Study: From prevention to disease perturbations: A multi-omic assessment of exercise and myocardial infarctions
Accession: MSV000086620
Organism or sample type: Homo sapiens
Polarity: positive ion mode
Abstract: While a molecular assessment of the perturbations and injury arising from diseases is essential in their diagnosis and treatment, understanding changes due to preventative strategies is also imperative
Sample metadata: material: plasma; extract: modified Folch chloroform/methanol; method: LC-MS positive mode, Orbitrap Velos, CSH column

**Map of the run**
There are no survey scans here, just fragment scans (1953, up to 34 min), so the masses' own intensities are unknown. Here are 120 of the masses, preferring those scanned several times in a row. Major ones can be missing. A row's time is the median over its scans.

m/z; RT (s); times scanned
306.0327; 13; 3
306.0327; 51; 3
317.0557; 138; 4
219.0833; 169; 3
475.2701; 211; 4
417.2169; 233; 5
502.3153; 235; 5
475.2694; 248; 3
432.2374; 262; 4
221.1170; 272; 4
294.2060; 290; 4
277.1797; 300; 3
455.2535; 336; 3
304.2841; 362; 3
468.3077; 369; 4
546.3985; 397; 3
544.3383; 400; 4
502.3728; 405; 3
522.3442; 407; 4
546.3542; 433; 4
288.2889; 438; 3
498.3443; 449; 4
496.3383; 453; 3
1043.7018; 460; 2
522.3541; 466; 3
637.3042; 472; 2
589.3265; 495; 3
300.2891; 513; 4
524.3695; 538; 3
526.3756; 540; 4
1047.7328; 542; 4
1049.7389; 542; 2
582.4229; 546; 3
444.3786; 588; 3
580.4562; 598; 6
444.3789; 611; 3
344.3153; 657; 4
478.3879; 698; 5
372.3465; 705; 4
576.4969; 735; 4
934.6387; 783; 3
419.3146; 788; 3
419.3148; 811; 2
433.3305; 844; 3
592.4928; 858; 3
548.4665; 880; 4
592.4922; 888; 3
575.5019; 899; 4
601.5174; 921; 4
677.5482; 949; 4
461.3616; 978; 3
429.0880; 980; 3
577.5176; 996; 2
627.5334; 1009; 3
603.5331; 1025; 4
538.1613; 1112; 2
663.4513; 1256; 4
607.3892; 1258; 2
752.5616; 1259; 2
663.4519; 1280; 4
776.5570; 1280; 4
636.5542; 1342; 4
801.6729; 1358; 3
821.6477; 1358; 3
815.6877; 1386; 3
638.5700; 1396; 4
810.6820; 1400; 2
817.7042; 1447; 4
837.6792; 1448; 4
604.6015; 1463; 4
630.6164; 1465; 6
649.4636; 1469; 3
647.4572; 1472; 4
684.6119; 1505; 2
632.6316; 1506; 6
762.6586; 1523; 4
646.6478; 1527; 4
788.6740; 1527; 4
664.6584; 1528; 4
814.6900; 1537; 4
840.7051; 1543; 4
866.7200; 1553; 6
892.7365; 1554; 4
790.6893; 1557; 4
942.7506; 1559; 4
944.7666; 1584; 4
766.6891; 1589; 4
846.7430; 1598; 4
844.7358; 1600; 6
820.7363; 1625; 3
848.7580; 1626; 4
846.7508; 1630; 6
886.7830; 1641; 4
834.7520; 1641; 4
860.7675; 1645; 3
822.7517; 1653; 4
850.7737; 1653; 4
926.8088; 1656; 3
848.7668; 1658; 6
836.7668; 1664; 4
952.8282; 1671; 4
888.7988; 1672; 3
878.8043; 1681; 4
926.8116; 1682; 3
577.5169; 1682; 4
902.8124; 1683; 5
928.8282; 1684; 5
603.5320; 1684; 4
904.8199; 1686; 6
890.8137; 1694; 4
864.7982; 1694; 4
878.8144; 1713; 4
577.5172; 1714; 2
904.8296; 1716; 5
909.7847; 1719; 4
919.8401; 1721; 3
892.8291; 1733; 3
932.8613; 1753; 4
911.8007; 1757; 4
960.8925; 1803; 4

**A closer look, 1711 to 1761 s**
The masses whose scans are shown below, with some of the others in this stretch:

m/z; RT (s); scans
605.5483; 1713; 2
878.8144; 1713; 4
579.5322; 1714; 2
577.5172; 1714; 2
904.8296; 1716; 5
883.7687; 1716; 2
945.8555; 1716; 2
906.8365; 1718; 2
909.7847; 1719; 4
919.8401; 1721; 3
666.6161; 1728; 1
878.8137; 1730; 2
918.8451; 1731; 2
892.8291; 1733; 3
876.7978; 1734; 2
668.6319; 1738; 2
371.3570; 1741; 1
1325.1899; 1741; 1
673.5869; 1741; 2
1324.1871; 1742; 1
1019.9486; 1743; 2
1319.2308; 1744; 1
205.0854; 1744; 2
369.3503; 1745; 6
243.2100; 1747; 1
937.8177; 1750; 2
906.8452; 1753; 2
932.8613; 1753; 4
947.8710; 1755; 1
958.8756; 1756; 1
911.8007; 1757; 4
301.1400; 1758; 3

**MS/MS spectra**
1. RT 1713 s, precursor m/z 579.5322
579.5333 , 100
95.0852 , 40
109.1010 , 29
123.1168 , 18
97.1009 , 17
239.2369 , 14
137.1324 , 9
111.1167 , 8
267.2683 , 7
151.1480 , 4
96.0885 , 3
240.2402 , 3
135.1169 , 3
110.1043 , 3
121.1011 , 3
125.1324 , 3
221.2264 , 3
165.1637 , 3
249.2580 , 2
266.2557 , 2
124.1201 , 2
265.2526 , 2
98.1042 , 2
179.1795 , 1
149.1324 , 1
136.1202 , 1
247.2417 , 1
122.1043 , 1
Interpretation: Assigned ions: 239.2369 C16H31O+, 137.1324 C10H17+, 123.1168 C9H15+, 109.1010 C8H13+, 97.1009 C7H13+, 95.0852 C7H11+. Best ion formula, uncertain: C37H71O4+.

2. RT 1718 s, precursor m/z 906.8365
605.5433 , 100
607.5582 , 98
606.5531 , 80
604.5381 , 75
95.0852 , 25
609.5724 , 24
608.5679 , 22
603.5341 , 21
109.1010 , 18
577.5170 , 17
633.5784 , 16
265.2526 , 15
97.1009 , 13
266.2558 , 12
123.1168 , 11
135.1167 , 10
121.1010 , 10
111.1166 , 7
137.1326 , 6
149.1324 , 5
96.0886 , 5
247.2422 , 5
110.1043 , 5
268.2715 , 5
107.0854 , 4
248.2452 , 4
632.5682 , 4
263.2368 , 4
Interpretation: Best ion formula, uncertain: C57H110NO6+. What was isolated is the M+2 isotope of that ion.

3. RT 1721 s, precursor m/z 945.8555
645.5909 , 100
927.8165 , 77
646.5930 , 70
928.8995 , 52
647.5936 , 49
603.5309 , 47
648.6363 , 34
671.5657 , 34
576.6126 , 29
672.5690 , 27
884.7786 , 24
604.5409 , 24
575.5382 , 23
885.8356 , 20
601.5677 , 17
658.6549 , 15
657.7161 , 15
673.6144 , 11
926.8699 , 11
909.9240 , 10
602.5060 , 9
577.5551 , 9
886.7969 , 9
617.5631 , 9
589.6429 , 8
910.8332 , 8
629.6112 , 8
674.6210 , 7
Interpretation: Best ion formula, uncertain: C59H113N2O6+. This ion alone may not settle the call. Estimated probability 0.76.

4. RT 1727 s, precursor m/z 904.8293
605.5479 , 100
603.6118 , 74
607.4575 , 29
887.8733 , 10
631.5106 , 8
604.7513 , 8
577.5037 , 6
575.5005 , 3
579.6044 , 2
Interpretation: Ion formula C57H110NO6+; adduct and structure open. This scan alone may not settle the call.

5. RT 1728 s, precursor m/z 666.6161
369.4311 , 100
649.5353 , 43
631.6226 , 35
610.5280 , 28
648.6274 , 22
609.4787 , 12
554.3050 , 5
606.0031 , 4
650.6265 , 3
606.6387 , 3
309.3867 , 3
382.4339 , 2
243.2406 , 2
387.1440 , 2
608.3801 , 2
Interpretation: Best ion formula, uncertain: C45H80NO2+. This scan alone may not settle the call.

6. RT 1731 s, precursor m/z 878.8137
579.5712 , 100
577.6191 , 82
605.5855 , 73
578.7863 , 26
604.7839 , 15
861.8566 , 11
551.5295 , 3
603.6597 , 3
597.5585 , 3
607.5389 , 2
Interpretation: C55H108NO6+; most likely C55H104O6 as [M+NH4]+. No structure assigned. Estimated probability 0.93. Class: Glycerolipids. This scan alone may not settle the call.

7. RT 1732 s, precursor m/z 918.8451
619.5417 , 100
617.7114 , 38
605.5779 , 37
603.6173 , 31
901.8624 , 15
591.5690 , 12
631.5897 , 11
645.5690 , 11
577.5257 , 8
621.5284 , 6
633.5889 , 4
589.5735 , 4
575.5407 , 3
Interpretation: Best ion formula, uncertain: C58H112NO6+.

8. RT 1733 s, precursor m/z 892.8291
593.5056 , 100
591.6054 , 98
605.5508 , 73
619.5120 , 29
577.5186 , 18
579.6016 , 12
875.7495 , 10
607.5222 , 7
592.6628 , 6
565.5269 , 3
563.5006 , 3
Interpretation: Ion formula C56H110NO6+; adduct and structure open. Estimated probability 0.98. Class: Glycerolipids. This scan alone may not settle the call.

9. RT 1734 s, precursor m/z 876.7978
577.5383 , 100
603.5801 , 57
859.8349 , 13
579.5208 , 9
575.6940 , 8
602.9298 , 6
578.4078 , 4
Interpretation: Best ion formula, uncertain: C55H106NO6+.

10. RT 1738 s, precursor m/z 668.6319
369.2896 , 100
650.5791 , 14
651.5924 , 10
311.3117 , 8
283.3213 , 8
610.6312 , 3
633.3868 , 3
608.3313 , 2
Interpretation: Ion formula C45H82NO2+; adduct and structure open. This scan alone may not settle the call. Some main peaks are unassigned, so the spectrum may be mixed.

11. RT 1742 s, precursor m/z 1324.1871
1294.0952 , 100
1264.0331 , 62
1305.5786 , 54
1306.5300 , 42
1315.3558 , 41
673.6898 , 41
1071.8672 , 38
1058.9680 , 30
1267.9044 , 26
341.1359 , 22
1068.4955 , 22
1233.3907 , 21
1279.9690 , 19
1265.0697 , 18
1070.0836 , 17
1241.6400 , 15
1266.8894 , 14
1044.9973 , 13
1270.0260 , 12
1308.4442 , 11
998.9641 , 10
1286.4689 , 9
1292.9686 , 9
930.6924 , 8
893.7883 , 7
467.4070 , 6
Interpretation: Best ion formula, uncertain: C90H156NaO4+. This ion alone may not settle the call.

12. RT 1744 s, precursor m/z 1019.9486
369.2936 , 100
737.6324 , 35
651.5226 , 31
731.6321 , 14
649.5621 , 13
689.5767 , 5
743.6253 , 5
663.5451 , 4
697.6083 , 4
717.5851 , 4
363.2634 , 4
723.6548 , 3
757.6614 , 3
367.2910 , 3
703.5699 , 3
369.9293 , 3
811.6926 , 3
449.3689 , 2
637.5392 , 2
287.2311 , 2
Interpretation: Best ion formula, uncertain: C72H123O2+. This scan alone may not settle the call. Some main peaks are unassigned, so the spectrum may be mixed.

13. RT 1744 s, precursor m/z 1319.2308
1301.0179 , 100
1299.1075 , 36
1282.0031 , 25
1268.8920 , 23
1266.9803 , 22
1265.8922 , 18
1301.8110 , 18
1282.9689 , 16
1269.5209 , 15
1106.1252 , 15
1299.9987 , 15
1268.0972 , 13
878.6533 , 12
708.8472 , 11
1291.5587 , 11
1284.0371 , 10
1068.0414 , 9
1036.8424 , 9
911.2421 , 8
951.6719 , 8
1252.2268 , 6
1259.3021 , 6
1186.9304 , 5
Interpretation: Ion formula C90H160NO4+; adduct and structure open. This ion alone may not settle the call.

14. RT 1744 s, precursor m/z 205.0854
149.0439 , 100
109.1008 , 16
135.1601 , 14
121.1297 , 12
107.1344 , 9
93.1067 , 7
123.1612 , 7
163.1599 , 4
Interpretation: C12H13O3+; most likely C12H12O3 as [M+H]+. No structure assigned. Some main peaks are unassigned, so the spectrum may be mixed.

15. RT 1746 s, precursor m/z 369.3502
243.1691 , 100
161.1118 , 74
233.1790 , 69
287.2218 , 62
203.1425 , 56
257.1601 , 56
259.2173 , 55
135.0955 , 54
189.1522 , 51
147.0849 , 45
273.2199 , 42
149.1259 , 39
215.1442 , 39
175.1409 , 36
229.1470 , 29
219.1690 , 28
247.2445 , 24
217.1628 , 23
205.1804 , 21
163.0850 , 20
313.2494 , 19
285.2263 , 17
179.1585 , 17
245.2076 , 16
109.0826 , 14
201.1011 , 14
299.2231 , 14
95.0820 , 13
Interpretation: Ion formula C27H45+; adduct and structure open. This scan alone may not settle the call. Some main peaks are unassigned, so the spectrum may be mixed.

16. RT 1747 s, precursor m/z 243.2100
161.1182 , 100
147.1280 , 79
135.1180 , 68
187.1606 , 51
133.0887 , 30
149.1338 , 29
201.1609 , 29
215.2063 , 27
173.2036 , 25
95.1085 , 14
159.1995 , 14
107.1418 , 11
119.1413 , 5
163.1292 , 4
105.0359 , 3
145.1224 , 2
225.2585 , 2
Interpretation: Ion formula C18H27+; adduct and structure open. This scan alone may not settle the call. Some main peaks are unassigned, so the spectrum may be mixed.

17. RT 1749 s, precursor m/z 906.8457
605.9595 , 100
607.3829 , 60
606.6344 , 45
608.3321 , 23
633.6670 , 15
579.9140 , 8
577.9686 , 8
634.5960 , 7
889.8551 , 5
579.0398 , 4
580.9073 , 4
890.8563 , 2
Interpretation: Best ion formula, uncertain: C57H112NO6+. Some main peaks are unassigned, so the spectrum may be mixed.

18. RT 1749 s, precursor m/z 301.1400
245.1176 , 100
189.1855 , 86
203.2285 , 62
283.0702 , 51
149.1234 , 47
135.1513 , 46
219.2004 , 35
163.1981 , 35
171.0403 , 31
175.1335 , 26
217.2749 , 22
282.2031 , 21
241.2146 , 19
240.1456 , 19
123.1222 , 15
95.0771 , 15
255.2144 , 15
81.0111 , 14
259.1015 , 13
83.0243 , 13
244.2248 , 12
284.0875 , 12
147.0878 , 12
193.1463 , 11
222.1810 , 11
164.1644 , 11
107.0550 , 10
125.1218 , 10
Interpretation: Fragment formulas: 245.1176 C15H17O3+, 175.1335 C9H19O3+. Best ion formula, uncertain: C16H22NaO4+.

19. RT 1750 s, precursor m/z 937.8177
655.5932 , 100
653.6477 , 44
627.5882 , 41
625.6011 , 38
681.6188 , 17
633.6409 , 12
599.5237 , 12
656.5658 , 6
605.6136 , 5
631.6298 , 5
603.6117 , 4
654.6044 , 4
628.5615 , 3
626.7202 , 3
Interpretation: Ion formula C59H110NaO6+; adduct and structure open. This scan alone may not settle the call.

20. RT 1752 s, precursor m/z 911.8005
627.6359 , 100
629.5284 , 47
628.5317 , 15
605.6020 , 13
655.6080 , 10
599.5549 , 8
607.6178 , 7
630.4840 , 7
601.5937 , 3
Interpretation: Ion formula C57H108NaO6+; adduct and structure open. This scan alone may not settle the call.

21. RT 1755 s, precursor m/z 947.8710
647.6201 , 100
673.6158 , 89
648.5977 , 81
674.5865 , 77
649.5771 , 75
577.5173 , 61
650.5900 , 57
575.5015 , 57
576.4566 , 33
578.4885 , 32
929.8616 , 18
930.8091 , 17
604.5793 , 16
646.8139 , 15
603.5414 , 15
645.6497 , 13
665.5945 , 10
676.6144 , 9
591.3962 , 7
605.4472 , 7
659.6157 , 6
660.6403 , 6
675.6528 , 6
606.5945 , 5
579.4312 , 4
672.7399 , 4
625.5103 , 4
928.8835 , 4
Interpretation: Fragment formulas: 929.8616 C59H113N2O5+, 672.7399 C47H94N+, 659.6157 C40H83O6+, 649.5771 C41H77O5+, 577.5173 C37H69O4+. Best ion formula, uncertain: C59H115N2O6+. Estimated probability 0.80.

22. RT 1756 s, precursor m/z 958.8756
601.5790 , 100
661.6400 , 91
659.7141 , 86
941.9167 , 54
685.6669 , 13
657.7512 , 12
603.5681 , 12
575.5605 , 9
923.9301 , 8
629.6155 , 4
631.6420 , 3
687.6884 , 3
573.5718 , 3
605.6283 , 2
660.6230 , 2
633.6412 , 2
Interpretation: Ion formula C61H116NO6+; adduct and structure open. This scan alone may not settle the call.

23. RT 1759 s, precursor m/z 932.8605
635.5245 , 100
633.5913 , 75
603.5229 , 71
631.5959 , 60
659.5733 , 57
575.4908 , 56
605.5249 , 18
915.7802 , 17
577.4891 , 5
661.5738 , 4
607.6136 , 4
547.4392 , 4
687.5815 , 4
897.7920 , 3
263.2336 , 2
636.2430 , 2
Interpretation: Ion formula C59H114NO6+; adduct and structure open.

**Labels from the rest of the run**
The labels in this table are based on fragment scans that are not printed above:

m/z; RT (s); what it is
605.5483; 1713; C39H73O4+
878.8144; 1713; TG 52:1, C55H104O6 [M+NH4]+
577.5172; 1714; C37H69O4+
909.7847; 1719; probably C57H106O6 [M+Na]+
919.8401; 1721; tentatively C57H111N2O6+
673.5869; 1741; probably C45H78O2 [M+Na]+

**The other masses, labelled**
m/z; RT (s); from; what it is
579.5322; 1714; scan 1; tentatively C37H71O4+
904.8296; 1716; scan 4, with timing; probably [M+NH4]+ of the molecule that gives 909.7847 (C57H106O6)
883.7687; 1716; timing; probably [M+Na]+ of the molecule that gives 878.8144 (TG 52:1)
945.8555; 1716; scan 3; tentatively C59H113N2O6+
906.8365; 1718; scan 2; perhaps an isotope peak of C57H110NO6+
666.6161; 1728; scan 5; tentatively C45H80NO2+
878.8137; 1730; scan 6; probably C55H104O6 [M+NH4]+
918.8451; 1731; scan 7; tentatively C58H112NO6+
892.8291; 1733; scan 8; probably C56H110NO6+
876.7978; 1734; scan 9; tentatively C55H106NO6+
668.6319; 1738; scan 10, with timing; probably [M+NH4]+ of the molecule that gives 673.5869 (C45H78O2)
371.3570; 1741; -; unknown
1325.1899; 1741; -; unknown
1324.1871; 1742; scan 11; tentatively C90H156NaO4+
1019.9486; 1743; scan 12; tentatively C72H123O2+ (the spectrum may be mixed)
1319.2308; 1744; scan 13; probably C90H160NO4+
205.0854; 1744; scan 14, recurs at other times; probably C12H12O3 [M+H]+ (the spectrum may be mixed) (perhaps background, or a peak's tail)
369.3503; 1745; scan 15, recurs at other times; probably C27H45+ (the spectrum may be mixed) (perhaps background, or a peak's tail)
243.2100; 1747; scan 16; probably C18H27+ (the spectrum may be mixed)
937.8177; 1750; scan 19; probably C59H110NaO6+
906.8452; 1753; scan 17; tentatively C57H112NO6+ (the spectrum may be mixed)
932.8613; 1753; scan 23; probably C59H114NO6+
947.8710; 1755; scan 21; tentatively C59H115N2O6+
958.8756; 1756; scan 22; probably C61H116NO6+
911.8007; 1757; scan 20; probably C57H108NaO6+
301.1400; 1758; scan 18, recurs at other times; tentatively C16H22NaO4+ (perhaps background, or a peak's tail)

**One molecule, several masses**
- At 1713 s, 2 masses probably come from one molecule, TG 52:1 (C55H104O6): 878.8144 [M+NH4]+ and 883.7687 [M+Na]+.
- At 1719 s, 2 masses probably come from one molecule, C57H106O6: 909.7847 [M+Na]+ and 904.8296 [M+NH4]+.
- At 1741 s, 2 masses probably come from one molecule, C45H78O2: 673.5869 [M+Na]+ and 668.6319 [M+NH4]+.